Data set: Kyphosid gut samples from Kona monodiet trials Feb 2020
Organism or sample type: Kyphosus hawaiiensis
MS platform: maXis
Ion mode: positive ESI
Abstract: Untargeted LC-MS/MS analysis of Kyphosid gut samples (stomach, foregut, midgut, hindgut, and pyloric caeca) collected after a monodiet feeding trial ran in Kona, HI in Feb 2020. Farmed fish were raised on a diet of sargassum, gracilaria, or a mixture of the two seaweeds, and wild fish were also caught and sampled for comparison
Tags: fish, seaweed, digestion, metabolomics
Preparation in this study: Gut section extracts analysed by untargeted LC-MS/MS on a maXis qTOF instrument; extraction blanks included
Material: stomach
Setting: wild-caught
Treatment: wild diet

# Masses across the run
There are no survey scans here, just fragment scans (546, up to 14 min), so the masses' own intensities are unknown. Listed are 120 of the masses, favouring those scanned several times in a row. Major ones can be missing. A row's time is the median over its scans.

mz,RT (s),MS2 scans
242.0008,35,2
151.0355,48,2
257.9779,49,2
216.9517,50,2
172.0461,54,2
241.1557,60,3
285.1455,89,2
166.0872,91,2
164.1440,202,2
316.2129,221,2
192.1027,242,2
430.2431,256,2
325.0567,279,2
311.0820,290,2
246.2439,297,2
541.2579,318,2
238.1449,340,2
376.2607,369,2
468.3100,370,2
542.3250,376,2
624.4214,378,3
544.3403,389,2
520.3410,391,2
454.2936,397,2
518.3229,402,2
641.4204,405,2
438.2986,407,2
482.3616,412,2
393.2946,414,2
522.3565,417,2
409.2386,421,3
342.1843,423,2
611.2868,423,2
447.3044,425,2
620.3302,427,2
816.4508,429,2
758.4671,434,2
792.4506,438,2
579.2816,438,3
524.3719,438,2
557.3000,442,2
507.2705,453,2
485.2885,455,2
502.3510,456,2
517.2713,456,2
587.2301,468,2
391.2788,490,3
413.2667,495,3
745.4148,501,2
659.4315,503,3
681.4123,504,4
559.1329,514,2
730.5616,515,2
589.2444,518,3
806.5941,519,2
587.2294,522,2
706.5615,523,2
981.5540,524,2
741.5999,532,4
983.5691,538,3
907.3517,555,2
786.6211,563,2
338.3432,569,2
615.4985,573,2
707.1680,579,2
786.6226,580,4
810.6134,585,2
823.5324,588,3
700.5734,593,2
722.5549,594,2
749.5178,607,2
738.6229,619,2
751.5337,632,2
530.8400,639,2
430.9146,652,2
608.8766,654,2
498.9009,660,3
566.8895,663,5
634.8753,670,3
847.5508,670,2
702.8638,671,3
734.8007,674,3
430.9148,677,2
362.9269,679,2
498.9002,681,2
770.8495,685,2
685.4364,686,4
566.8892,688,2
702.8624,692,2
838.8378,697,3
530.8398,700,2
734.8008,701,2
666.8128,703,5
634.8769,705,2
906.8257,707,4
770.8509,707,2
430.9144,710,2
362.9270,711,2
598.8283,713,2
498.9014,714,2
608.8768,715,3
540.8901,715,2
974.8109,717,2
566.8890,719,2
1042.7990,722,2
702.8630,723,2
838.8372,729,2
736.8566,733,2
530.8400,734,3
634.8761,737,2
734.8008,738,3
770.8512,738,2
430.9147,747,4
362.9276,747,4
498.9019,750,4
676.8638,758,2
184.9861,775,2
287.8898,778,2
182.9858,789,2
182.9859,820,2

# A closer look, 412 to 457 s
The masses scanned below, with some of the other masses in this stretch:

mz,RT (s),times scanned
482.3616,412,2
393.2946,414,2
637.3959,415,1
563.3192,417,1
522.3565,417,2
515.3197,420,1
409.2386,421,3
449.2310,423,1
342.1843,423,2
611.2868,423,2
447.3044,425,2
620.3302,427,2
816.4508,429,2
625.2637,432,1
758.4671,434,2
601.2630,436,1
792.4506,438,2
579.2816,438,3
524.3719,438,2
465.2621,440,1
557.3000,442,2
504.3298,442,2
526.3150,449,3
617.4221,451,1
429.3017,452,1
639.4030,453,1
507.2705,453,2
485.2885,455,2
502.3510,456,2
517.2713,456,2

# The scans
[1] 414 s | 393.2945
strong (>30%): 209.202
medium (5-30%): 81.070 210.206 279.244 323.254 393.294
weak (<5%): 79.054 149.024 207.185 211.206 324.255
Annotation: Low-mass fragments fit 81.070 C6H9+. Candidate ion formulas, none certain: C23H41N2OS+ 0.19. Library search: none.

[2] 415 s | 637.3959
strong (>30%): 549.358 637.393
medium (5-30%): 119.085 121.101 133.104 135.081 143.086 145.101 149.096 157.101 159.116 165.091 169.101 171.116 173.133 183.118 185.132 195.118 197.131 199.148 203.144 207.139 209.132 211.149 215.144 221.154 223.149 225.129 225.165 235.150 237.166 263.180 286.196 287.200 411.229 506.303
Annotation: Ion formula probably C35H57O10+.

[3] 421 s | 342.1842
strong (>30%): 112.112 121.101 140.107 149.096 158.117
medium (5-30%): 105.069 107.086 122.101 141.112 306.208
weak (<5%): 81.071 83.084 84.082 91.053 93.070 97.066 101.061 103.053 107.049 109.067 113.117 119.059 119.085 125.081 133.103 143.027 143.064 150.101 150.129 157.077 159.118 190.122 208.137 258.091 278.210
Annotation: Low-mass fragments fit 140.107 C8H14NO+, 121.101 C9H13+, 112.112 C7H14N+, 107.086 C8H11+, 105.069 C8H9+. No confident formula. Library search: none.

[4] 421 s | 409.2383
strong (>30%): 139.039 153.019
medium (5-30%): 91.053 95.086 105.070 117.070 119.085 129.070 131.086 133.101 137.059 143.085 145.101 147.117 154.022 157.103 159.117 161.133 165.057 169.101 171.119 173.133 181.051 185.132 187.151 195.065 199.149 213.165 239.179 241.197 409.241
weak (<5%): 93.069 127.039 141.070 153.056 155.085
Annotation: Ion formula probably C26H33O4+.

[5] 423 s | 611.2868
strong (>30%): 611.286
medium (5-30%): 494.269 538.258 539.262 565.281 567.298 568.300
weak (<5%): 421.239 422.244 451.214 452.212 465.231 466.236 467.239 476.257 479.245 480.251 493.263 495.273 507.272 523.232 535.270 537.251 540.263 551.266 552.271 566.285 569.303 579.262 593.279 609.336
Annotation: Ion C35H39N4O6+, likely [M+H]+ of C35H38N4O6; structure open.

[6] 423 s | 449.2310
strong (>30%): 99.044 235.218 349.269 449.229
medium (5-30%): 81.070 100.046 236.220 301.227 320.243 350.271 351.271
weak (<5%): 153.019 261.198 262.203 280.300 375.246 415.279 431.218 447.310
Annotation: Low-mass fragments fit 81.070 C6H9+. Candidate ion formulas, none certain: C24H37N2O2S2+ 0.20. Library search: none.

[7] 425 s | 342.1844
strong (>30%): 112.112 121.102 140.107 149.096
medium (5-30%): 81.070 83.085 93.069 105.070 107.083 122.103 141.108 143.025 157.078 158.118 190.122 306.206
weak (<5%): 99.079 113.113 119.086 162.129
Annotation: Low-mass fragments fit 158.118 C8H16NO2+, 140.107 C8H14NO+, 121.102 C9H13+, 112.112 C7H14N+, 105.070 C8H9+. No confident formula. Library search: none.

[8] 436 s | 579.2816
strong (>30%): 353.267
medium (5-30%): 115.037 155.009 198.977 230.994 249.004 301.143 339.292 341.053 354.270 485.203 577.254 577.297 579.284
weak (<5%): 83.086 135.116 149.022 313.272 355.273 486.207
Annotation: Probably SQMG 16:0, C25H48O11S, as [M+Na]+.

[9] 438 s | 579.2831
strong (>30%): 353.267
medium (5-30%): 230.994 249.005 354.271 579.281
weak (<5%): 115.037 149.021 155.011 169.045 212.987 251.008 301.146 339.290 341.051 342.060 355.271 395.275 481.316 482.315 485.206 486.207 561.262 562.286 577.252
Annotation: Probably SQMG 16:0, C25H48O11S, as [M+Na]+.

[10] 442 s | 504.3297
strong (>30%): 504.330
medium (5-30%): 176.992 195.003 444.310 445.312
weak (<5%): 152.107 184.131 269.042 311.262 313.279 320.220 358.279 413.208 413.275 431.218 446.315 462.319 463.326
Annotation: Mass differences fit C2H2O to 462.319. Low-mass fragments fit 152.107 C9H14NO+. No confident formula. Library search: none.

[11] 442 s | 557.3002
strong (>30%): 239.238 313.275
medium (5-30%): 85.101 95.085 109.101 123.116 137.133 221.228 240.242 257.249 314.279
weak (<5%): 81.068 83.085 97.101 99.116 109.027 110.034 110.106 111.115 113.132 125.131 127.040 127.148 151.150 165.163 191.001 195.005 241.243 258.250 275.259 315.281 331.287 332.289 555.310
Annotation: Comes out with scan 8, and together they fit one molecule, C25H48O11S, as [M+Na]+ there and [M+H]+ here. Tentatively the lipid SQMG 16:0 (C25H48O11S, [M+H]+).

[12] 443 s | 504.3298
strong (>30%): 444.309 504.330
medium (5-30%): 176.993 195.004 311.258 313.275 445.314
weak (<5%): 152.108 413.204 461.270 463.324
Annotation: Mass differences fit C2H4O2 to 444.309. Low-mass fragments fit 152.108 C9H14NO+. No confident formula. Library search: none.

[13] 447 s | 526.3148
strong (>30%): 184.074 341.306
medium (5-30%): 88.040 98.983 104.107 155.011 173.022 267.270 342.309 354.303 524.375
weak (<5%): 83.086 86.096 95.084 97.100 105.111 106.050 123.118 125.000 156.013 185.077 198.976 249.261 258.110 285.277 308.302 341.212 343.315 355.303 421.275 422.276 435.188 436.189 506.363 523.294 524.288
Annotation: Tentatively the lipid LPS 18:0 (C24H48NO9P, [M+H]+).

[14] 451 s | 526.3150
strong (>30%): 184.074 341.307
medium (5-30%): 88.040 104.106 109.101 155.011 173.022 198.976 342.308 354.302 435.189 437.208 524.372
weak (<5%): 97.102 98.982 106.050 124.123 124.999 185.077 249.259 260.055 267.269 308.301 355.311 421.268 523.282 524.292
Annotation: Tentatively the lipid LPS 18:0 (C24H48NO9P, [M+H]+).

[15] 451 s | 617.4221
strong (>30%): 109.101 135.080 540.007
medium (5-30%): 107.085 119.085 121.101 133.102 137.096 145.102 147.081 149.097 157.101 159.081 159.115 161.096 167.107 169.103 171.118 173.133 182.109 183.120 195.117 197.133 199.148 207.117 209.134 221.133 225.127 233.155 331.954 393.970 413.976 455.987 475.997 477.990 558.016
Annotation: Ion C40H57O5+, likely [M+H]+ of C40H56O5; structure open.
Chance of each structure for C40H56O5 [M+H]+:
0.30 Fucoxanthinol, CC(C=C=C1C(C)(C)CC(O)CC1(C)O)=CC=CC(C)=CC=CC=C(C)C=CC=C(C)C(=O)CC12OC1(C)CC(O)CC2(C)C
0.11 CC(C=CC=C(C#CC1C(C)=CC(O)CC1(C)C)CO)=CC=CC=C(C)C=CC=C(C)C(=O)CC1C(C)(C)CC(O)CC1(C)O
0.05 Allenicmytiloxanthin, CC(C=C=C1C(C)(C)CC(O)CC1(C)O)=CC=CC(C)=CC=CC=C(C)C=CC=C(C)C(O)=CC(=O)C1(C)CC(O)CC1(C)C
0.04 CC(C=CC=C(C)C=CC12OC1(C)CC(O)CC2(C)C)=CC=CC=C(C)C=CC=C(C=C=C1C(C)(C)CC(O)CC1(C)O)CO
0.03 CC(C=CC=C(C)C=CC1C(C)(C)CC(O)CC1(C)O)=CC=CC=C(C)C=CC=C(C)C(=O)CC1(O)C(C)=CC(=O)CC1(C)C
0.47 other

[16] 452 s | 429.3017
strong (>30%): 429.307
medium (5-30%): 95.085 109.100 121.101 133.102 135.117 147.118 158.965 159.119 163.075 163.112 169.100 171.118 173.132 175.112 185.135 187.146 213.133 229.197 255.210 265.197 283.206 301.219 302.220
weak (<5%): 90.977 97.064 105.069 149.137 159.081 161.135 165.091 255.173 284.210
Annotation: Low-mass fragments fit 173.132 C13H17+, 163.112 C11H15O+, 147.118 C11H15+, 135.117 C10H15+, 121.101 C9H13+. No confident formula. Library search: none.

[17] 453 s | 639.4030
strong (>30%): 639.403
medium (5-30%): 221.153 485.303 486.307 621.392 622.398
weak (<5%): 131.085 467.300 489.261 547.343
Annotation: Appears at about the same time as scan 15, and together they fit one molecule, C40H56O5, as [M+H]+ there and [M+Na]+ here. The ion is then C40H56NaO5+.
Chance of each structure for C40H56O5 [M+Na]+:
0.29 Fucoxanthinol, CC(C=C=C1C(C)(C)CC(O)CC1(C)O)=CC=CC(C)=CC=CC=C(C)C=CC=C(C)C(=O)CC12OC1(C)CC(O)CC2(C)C
0.03 Allenicmytiloxanthin, CC(C=C=C1C(C)(C)CC(O)CC1(C)O)=CC=CC(C)=CC=CC=C(C)C=CC=C(C)C(O)=CC(=O)C1(C)CC(O)CC1(C)C
0.68 other

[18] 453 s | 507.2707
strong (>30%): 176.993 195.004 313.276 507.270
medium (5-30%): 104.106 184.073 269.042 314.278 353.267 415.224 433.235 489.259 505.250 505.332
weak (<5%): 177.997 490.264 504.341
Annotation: Mass differences fit H2O to 489.259. Probably LPG 16:0, C22H45O9P, as [M+Na]+.

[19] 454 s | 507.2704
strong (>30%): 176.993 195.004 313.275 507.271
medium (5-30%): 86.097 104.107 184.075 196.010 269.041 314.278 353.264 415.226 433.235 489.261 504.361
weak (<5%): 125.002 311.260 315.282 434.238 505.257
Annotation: Probably LPG 16:0, C22H45O9P, as [M+Na]+.

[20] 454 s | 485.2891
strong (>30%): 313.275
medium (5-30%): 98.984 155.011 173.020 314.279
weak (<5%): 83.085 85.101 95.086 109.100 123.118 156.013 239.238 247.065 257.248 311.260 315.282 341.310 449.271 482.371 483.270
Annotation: Comes out with scan 18, and together they fit one molecule, C22H45O9P, as [M+Na]+ there and [M+H]+ here. Lipid LPG 16:0 (C22H45O9P, [M+H]+), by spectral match.

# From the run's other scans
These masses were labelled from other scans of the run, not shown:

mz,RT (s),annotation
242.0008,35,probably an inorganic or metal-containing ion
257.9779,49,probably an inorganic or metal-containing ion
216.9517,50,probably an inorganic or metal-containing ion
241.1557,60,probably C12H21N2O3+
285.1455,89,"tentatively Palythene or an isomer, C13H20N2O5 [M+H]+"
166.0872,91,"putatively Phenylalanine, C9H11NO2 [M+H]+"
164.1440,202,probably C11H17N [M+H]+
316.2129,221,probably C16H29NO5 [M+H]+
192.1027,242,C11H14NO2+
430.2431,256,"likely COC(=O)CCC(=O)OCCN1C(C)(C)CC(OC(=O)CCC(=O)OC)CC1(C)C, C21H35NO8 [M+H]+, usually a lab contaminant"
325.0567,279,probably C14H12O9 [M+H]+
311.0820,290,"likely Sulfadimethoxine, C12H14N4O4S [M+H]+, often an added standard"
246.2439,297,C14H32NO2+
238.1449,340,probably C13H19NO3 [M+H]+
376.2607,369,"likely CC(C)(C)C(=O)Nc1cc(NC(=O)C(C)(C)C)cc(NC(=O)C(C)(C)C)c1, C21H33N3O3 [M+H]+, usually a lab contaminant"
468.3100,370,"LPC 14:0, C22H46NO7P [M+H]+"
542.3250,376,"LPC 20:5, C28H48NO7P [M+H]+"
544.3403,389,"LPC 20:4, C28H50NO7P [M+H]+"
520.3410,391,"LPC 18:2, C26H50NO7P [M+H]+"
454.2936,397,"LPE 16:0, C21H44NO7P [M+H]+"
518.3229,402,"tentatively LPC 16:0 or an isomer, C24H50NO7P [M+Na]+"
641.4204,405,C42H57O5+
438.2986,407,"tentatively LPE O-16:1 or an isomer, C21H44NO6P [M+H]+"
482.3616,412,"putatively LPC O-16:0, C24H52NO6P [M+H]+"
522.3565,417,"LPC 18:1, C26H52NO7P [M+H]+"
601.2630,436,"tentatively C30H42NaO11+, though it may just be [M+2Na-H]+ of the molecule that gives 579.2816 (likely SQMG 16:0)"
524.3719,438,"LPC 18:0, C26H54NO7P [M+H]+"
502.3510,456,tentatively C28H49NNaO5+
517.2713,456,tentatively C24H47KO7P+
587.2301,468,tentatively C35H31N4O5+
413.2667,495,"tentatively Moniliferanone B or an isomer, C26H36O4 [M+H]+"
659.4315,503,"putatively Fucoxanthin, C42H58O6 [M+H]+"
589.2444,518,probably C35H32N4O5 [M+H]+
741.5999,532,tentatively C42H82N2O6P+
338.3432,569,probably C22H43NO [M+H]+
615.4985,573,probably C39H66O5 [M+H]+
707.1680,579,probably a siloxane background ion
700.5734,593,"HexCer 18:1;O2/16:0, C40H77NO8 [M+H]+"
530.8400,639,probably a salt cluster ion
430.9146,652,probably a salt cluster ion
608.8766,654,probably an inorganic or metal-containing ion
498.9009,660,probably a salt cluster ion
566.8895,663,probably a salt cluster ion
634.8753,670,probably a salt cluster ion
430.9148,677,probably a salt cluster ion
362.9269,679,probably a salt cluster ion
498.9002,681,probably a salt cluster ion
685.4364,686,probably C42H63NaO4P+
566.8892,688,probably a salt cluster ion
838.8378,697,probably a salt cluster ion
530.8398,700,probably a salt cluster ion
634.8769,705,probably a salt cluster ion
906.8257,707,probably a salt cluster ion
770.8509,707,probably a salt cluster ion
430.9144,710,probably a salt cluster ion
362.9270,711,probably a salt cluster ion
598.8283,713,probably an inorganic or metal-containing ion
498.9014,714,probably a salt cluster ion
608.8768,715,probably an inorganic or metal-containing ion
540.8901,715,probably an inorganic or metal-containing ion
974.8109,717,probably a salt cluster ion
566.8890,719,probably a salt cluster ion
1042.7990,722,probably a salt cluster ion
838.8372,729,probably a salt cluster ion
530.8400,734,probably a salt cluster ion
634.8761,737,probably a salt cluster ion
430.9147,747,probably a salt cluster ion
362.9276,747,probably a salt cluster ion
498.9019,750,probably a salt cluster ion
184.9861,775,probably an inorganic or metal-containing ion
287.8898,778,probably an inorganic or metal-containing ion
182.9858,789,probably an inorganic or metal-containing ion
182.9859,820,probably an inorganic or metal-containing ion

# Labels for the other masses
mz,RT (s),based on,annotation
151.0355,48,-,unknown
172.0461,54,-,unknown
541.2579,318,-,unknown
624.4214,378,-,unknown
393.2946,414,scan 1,unknown
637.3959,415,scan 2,tentatively C35H57O10+
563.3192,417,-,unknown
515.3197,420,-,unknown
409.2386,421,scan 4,tentatively C26H33O4+
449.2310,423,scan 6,unknown
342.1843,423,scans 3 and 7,unknown
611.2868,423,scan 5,probably C35H38N4O6 [M+H]+
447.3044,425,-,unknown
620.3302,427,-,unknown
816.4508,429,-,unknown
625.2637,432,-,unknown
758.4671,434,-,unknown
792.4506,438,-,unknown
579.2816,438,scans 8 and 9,"likely SQMG 16:0, C25H48O11S [M+Na]+"
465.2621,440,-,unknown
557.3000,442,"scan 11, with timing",probably [M+H]+ of the molecule that gives 579.2816 (likely SQMG 16:0)
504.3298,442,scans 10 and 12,unknown
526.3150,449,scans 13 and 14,"tentatively LPS 18:0, C24H48NO9P [M+H]+"
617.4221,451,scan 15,probably C40H56O5 [M+H]+
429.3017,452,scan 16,unknown
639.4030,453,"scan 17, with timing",probably [M+Na]+ of the molecule that gives 617.4221 (C40H56O5)
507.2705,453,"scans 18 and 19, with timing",probably [M+Na]+ of the molecule that gives 485.2885 (putatively LPG 16:0)
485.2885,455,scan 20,"putatively LPG 16:0, C22H45O9P [M+H]+"
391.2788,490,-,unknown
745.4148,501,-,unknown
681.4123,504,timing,probably [M+Na]+ of the molecule that gives 659.4315 (putatively Fucoxanthin)
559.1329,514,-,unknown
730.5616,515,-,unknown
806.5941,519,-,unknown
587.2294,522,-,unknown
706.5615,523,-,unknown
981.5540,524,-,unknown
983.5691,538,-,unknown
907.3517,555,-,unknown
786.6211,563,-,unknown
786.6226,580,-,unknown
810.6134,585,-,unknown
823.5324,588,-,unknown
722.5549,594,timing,probably [M+Na]+ of the molecule that gives 700.5734 (HexCer 18:1;O2/16:0)
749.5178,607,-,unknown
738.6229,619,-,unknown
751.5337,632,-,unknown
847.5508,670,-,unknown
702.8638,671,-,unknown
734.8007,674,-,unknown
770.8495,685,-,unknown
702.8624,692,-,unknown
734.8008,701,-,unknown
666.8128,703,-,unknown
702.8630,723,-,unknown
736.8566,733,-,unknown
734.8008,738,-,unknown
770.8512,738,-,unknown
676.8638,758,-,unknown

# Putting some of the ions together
- At 438 s, 2 masses probably come from one molecule, likely SQMG 16:0 (C25H48O11S): 579.2816 [M+Na]+ and 557.3000 [M+H]+.
- At 451 s, 2 masses probably come from one molecule, C40H56O5: 617.4221 [M+H]+ and 639.4030 [M+Na]+.
- At 455 s, 2 masses probably come from one molecule, putatively LPG 16:0 (C22H45O9P): 485.2885 [M+H]+ and 507.2705 [M+Na]+.
- At 503 s, 2 masses probably come from one molecule, putatively Fucoxanthin (C42H58O6): 659.4315 [M+H]+ and 681.4123 [M+Na]+.
- At 593 s, 2 masses probably come from one molecule, HexCer 18:1;O2/16:0 (C40H77NO8): 700.5734 [M+H]+ and 722.5549 [M+Na]+.